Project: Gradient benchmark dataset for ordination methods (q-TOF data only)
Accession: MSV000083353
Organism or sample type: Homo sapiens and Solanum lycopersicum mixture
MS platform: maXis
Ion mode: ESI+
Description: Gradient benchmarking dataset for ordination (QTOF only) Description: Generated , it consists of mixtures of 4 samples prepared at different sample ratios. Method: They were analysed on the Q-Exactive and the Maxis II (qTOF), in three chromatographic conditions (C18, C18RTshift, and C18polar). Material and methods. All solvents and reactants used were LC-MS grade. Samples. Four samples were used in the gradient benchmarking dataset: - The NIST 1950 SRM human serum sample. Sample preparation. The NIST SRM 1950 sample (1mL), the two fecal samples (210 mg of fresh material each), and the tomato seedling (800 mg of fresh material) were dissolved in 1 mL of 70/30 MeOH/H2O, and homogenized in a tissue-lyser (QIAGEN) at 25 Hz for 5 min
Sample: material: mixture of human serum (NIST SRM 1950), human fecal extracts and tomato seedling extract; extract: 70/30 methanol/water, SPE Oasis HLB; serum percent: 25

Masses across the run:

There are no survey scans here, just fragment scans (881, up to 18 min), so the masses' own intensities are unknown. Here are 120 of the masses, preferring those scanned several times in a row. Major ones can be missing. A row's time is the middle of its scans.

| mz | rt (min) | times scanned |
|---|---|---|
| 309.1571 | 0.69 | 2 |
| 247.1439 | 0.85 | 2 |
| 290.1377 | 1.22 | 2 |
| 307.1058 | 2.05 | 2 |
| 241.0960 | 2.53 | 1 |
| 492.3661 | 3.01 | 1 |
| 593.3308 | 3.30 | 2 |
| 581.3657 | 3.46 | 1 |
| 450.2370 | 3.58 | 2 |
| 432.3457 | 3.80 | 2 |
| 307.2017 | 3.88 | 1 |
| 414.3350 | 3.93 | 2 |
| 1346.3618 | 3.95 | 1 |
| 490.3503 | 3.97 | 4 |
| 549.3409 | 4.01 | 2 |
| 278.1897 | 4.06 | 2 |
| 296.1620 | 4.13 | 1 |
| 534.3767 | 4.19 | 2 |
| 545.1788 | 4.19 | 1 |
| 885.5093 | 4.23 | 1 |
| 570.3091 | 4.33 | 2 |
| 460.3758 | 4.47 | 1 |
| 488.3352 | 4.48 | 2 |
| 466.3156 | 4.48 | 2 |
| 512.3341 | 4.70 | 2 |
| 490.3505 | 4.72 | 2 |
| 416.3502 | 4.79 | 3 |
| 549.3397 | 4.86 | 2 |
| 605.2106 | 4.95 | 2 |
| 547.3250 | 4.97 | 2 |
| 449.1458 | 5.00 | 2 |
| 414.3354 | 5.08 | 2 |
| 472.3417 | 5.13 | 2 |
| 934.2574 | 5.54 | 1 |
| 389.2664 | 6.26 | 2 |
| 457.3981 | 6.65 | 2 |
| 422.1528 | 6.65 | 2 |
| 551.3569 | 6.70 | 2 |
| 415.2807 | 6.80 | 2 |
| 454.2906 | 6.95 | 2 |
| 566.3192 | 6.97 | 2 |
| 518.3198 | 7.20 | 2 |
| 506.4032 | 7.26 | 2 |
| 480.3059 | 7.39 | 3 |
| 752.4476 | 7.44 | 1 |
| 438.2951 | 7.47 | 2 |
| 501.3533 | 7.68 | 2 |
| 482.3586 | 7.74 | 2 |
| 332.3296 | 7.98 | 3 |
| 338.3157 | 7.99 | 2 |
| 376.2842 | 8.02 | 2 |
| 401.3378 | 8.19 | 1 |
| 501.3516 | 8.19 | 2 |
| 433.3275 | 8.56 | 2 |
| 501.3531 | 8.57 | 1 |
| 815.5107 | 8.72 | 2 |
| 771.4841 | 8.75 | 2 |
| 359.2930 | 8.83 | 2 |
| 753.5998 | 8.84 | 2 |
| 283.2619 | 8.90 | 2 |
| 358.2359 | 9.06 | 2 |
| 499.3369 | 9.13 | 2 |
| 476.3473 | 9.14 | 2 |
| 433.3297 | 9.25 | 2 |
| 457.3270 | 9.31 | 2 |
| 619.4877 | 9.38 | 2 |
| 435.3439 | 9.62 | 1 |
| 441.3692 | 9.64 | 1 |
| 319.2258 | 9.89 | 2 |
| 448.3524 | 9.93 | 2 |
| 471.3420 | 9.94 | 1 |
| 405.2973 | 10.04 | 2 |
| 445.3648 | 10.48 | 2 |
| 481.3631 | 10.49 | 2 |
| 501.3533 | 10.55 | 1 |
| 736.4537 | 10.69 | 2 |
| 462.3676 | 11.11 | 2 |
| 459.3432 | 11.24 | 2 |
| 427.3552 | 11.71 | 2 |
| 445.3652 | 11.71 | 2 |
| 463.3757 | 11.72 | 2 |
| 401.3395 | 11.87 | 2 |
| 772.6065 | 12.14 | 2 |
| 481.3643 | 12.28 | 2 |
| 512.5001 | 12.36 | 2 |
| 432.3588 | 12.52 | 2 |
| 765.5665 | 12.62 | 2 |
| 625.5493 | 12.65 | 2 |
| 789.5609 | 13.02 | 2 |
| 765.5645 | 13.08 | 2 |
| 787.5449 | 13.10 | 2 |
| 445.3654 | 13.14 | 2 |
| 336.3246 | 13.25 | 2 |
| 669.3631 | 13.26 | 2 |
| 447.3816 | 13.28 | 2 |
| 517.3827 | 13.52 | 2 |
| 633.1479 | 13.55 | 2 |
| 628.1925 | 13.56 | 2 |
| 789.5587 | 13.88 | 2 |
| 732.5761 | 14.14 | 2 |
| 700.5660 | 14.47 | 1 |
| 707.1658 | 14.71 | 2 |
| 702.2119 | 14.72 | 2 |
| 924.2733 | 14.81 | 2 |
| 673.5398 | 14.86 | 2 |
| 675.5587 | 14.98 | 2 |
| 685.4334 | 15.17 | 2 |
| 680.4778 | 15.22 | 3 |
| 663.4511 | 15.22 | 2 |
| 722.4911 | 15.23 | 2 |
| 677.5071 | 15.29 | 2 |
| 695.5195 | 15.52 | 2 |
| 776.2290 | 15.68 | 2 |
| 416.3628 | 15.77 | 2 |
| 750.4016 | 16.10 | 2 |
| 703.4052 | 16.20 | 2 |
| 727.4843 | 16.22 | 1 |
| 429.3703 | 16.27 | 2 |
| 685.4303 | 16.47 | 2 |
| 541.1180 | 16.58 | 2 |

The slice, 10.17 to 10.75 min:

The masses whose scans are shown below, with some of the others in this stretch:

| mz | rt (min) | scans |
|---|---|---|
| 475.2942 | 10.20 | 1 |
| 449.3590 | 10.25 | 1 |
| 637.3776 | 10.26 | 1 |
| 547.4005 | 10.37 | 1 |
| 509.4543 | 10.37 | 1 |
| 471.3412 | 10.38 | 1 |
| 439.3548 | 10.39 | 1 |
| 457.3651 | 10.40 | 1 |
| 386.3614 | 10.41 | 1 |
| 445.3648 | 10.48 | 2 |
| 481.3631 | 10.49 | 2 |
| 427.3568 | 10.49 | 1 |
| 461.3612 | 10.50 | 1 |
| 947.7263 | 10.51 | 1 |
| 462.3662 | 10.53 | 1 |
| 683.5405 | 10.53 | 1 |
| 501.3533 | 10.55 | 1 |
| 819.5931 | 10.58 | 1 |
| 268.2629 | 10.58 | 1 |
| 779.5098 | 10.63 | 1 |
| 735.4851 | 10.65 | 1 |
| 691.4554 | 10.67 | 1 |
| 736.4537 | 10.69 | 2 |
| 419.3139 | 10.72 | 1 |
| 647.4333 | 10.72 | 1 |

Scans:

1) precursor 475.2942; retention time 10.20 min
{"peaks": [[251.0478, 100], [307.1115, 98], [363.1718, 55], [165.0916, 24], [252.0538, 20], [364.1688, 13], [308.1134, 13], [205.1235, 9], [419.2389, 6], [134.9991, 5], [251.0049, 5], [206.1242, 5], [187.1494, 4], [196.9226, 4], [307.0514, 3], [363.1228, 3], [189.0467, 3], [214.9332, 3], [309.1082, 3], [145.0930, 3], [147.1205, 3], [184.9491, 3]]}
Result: The ion is C28H44O4P+. This scan alone may not settle the call.

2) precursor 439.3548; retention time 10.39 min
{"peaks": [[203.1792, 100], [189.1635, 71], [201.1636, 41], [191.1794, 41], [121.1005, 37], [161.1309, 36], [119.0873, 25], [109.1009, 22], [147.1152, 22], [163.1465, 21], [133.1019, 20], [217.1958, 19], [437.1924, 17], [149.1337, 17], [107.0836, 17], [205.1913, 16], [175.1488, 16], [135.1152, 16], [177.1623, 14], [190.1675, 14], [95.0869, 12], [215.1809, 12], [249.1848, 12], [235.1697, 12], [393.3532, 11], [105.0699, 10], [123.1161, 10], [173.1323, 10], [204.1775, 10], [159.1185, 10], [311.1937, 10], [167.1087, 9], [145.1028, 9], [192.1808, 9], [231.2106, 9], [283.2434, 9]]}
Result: The ion is C30H47O2+. This scan alone may not settle the call. (p = 0.98).
Fragment ions:
- m/z 105.0699 C8H9+
- m/z 109.1009 C8H13+
- m/z 121.1005 C9H13+
- m/z 123.1161 C9H15+
- m/z 133.1019 C10H13+
- m/z 173.1323 C13H17+
- m/z 175.1488 C13H19+
- m/z 189.1635 C14H21+
- m/z 191.1794 C14H23+
- m/z 201.1636 C15H21+
- m/z 203.1792 C15H23+
- m/z 217.1958 C16H25+
- m/z 231.2106 C17H27+
- m/z 235.1697 C15H23O2+
- m/z 249.1848 C16H25O2+

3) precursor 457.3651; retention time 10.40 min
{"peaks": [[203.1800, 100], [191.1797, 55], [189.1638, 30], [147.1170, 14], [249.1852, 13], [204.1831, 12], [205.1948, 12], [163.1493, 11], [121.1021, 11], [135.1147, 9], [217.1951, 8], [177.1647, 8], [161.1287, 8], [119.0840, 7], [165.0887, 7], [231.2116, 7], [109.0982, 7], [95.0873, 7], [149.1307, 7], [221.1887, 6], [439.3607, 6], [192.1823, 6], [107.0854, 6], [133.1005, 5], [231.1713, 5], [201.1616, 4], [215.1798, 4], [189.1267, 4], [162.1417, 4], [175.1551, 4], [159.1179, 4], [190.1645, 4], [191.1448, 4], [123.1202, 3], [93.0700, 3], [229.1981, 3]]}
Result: [M+H]+ of C30H48O3; a weak lead is Oleanolic acid, CC1(C)CCC2(C(=O)O)CCC3(C)C(=CCC4C5(C)CCC(O)C(C)(C)C5CCC43C)C2C1 or something close to it. (p = 0.68). Likely class: Prenol lipids.
Ranked candidates for C30H48O3 [M+H]+:
- Oleanolic acid, CC1(C)CCC2(C(=O)O)CCC3(C)C(=CCC4C5(C)CCC(O)C(C)(C)C5CCC43C)C2C1, p=10%
- Ursolic acid, CC1CCC2(C(=O)O)CCC3(C)C(=CCC4C5(C)CCC(O)C(C)(C)C5CCC43C)C2C1C, p=10%
- Katonic acid, CC1(C(=O)O)CCC2(C)CCC3(C)C(=CCC4C5(C)CCC(O)C(C)(C)C5CCC43C)C2C1, p=7%
- Ursolic acid (Malol), CC1CC(C(=O)O)C2CCC3(C)C(=CCC4C5(C)CCC(O)C(C)(C)C5CCC43C)C2C1C, p=5%
- Oleanolic Acid (Caryophyllin), CC1(C)CC(C(=O)O)C2CCC3(C)C(=CCC4C5(C)CCC(O)C(C)(C)C5CCC43C)C2C1, p=5%
- not listed, p=63%
Fragment ions:
- m/z 107.0854 C8H11+
- m/z 133.1005 C10H13+
- m/z 147.1170 C11H15+
- m/z 189.1267 C13H17O+
- m/z 189.1638 C14H21+
- m/z 191.1797 C14H23+
- m/z 203.1800 C15H23+
- m/z 205.1948 C15H25+
- m/z 215.1798 C16H23+
- m/z 217.1951 C16H25+
- m/z 221.1887 C15H25O+
- m/z 231.2116 C17H27+
- m/z 249.1852 C16H25O2+

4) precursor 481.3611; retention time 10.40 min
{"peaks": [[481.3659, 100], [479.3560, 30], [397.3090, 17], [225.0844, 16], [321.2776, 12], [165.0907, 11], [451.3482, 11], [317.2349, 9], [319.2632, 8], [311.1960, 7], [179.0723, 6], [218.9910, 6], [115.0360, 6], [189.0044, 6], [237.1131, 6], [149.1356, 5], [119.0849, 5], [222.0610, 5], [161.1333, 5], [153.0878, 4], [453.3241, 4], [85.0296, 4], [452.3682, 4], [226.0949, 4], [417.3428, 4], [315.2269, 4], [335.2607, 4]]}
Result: Likely siloxane background ion. This scan alone may not settle the call. (p = 0.87)

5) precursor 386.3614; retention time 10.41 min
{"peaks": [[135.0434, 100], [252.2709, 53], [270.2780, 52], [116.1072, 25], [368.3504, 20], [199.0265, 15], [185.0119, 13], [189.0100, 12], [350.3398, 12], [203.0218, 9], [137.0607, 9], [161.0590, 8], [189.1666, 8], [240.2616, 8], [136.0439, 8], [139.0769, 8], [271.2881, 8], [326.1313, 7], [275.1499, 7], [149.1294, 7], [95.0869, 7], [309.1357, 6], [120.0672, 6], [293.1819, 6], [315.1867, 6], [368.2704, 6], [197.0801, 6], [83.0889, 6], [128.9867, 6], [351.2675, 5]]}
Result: The ion is C23H48NO3+.

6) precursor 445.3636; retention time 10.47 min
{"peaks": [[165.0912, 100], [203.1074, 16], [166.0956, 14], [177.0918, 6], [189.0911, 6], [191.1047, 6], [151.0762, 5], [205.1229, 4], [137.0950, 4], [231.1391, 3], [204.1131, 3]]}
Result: Likely formula C29H48O3 ([M+H]+, ion C29H49O3+). (p = 0.85). Likely class: Prenol lipids. This scan alone may not settle the call.
Ranked candidates for C29H48O3 [M+H]+:
- Cc1c(C)c2c(c(C)c1O)CCC(C)(CCCC(C)CCCC(C)CCCC(C)C=O)O2 (in silico), p=8%
- Cc1c(C)c2c(c(C)c1O)CCC(C)(CCCC(C)CCCC(C)CCCC1(C)CO1)O2 (in silico), p=4%
- Cc1c(C)c2c(c(C)c1O)CC(=O)C(C)(CCCC(C)CCCC(C)CCCC(C)C)O2, p=3%
- not listed, p=85%
Fragment ions:
- m/z 165.0912 C10H13O2+
- m/z 189.0911 C12H13O2+
- m/z 203.1074 C13H15O2+

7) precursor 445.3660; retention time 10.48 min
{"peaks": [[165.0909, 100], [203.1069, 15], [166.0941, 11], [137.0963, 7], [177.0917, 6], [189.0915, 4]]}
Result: Likely formula C29H48O3 ([M+H]+, ion C29H49O3+). (p = 0.89). Likely class: Prenol lipids.
Ranked candidates for C29H48O3 [M+H]+:
- Cc1c(C)c2c(c(C)c1O)CCC(C)(CCCC(C)CCCC(C)CCCC(C)C=O)O2 (in silico), p=9%
- Cc1c(C)c2c(c(C)c1O)CCC(C)(CCCC(C)CCCC(C)CCCC1(C)CO1)O2 (in silico), p=4%
- Cc1c(C)c2c(c(C)c1O)CC(=O)C(C)(CCCC(C)CCCC(C)CCCC(C)C)O2, p=3%
- not listed, p=84%
Fragment ions:
- m/z 137.0963 C9H13O+
- m/z 165.0909 C10H13O2+
- m/z 177.0917 C11H13O2+
- m/z 189.0915 C12H13O2+
- m/z 203.1069 C13H15O2+

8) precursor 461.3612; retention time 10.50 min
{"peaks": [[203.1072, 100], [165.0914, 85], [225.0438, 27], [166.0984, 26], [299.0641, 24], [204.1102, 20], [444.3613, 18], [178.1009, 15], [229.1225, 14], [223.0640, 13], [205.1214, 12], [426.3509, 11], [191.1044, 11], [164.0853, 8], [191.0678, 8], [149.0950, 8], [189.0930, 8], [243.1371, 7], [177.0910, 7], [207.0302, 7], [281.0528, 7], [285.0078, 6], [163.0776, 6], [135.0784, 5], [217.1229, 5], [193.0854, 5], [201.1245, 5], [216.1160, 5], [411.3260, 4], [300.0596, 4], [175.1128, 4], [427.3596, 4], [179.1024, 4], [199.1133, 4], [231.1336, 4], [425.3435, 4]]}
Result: Tentative composition C29H49O4+. (p = 0.69). Likely class: Prenol lipids.
Fragment ions:
- m/z 149.0950 C10H13O+
- m/z 165.0914 C10H13O2+
- m/z 166.0984 C10H14O2+•
- m/z 177.0910 C11H13O2+
- m/z 193.0854 C11H13O3+
- m/z 203.1072 C13H15O2+
- m/z 205.1214 C13H17O2+
- m/z 217.1229 C14H17O2+
- m/z 229.1225 C15H17O2+
- m/z 243.1371 C16H19O2+
- m/z 411.3260 C28H43O2+
- m/z 444.3613 C29H48O3+•

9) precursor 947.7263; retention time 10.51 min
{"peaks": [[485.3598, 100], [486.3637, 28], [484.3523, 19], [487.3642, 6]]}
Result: Tentative composition C58H100NaO8+. This ion alone may not settle the call. (p = 0.72)

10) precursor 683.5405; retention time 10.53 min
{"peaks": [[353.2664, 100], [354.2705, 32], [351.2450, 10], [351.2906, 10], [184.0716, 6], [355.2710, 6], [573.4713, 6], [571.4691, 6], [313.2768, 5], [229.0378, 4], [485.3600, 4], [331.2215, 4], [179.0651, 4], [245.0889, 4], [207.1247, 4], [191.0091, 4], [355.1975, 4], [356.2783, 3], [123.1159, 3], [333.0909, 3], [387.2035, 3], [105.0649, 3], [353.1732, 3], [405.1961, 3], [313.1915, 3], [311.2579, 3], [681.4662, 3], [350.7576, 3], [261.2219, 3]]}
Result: The ion is C38H76NaO8+. This scan alone may not settle the call. (p = 0.93).
Fragment ions:
- m/z 351.2906 C22H39O3+
- m/z 573.4713 C33H65O7+

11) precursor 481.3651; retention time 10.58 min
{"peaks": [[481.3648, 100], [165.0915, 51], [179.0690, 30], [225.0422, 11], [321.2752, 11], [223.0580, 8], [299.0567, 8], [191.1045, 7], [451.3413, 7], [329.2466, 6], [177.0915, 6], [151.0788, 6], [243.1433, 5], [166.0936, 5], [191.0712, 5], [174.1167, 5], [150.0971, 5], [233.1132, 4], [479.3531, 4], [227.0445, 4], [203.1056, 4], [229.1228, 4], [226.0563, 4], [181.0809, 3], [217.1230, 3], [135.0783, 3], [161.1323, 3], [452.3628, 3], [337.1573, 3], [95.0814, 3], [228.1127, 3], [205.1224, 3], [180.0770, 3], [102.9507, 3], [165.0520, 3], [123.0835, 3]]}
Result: Likely siloxane background ion. This scan alone may not settle the call. (p = 0.93)

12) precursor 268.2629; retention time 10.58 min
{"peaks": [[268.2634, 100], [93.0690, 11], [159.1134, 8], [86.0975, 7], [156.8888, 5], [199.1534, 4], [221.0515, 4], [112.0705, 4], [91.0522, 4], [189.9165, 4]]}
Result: Tentative composition C17H34NO+. This scan alone may not settle the call.

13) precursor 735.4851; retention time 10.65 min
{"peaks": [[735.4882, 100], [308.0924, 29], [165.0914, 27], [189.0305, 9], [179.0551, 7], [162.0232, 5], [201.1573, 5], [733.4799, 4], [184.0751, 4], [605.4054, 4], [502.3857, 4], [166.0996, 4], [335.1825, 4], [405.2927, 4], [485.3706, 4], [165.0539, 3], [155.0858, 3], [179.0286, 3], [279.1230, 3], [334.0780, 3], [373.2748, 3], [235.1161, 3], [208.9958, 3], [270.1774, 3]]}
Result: Low-mass fragments fit 165.0914 C10H13O2+, 155.0858 C12H11+.

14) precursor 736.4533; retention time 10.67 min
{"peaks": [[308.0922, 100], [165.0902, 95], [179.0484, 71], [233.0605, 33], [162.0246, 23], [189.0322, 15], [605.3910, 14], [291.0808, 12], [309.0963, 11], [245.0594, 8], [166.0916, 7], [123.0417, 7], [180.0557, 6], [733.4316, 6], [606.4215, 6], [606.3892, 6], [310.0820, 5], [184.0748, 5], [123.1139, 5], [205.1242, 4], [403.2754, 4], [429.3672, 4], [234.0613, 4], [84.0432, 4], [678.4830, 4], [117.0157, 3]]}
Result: Likely formula C39H65N3O8S ([M+H]+, ion C39H66N3O8S+). (p = 0.88).
Fragment ions:
- m/z 162.0246 C8H6N2S+•
- m/z 165.0902 C10H13O2+
- m/z 180.0557 C11H6N3+
- m/z 189.0322 C6H9N2O3S+
- m/z 233.0605 C16H9O2+
- m/z 310.0820 C16H12N3O4+
- m/z 606.3892 C36H52N3O5+

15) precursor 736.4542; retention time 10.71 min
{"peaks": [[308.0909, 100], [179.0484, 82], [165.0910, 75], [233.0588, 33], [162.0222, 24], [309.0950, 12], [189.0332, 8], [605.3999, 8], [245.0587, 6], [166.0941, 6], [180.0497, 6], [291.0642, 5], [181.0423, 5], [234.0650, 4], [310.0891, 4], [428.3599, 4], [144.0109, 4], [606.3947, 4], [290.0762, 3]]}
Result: Likely formula C39H65N3O8S ([M+H]+, ion C39H66N3O8S+). (p = 0.90).
Fragment ions:
- m/z 162.0222 C5H8NO3S+
- m/z 165.0910 C10H13O2+
- m/z 181.0423 C8H9N2OS+
- m/z 310.0891 C18H16NO2S+

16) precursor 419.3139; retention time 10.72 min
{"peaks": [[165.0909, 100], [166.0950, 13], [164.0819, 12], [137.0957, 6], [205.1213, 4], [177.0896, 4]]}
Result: Tentative formulas, best first: C26H43O4+ 0.82. Assuming C26H43O4+: peaks explained: 205.1213 C13H17O2+, 165.0909 C10H13O2+, 137.0957 C9H13O+.

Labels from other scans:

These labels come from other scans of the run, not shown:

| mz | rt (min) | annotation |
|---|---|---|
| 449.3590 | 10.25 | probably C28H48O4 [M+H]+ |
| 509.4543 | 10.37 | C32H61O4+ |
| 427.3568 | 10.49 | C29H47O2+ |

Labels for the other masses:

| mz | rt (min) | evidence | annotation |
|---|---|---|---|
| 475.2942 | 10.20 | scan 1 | probably C28H44O4P+ |
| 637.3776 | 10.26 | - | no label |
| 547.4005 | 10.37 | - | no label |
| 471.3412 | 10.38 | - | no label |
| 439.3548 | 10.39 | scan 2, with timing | probably [M+H-H2O]+ of the molecule that gives 457.3651 (tentatively Oleanolic acid or an isomer) |
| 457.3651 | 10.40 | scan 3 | tentatively Oleanolic acid or an isomer, C30H48O3 [M+H]+ |
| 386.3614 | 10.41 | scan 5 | probably C23H48NO3+ |
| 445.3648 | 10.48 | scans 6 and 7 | probably C29H48O3 [M+H]+ |
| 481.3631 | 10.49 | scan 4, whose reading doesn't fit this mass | no label |
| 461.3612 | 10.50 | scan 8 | tentatively C29H49O4+ |
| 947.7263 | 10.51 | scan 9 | tentatively C58H100NaO8+ |
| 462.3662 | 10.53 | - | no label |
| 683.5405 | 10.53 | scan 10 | probably C38H76NaO8+ |
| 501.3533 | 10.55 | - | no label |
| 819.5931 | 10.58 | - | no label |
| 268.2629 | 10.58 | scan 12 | tentatively C17H34NO+ |
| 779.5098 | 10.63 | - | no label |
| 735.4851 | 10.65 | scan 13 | no label |
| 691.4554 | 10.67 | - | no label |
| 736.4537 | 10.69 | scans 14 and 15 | probably C39H65N3O8S [M+H]+ |
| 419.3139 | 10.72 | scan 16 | no label |
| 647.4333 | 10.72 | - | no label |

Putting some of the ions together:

- At 10.40 min, 2 masses probably come from one molecule, tentatively Oleanolic acid or an isomer (C30H48O3): 457.3651 [M+H]+ and 439.3548 [M+H-H2O]+.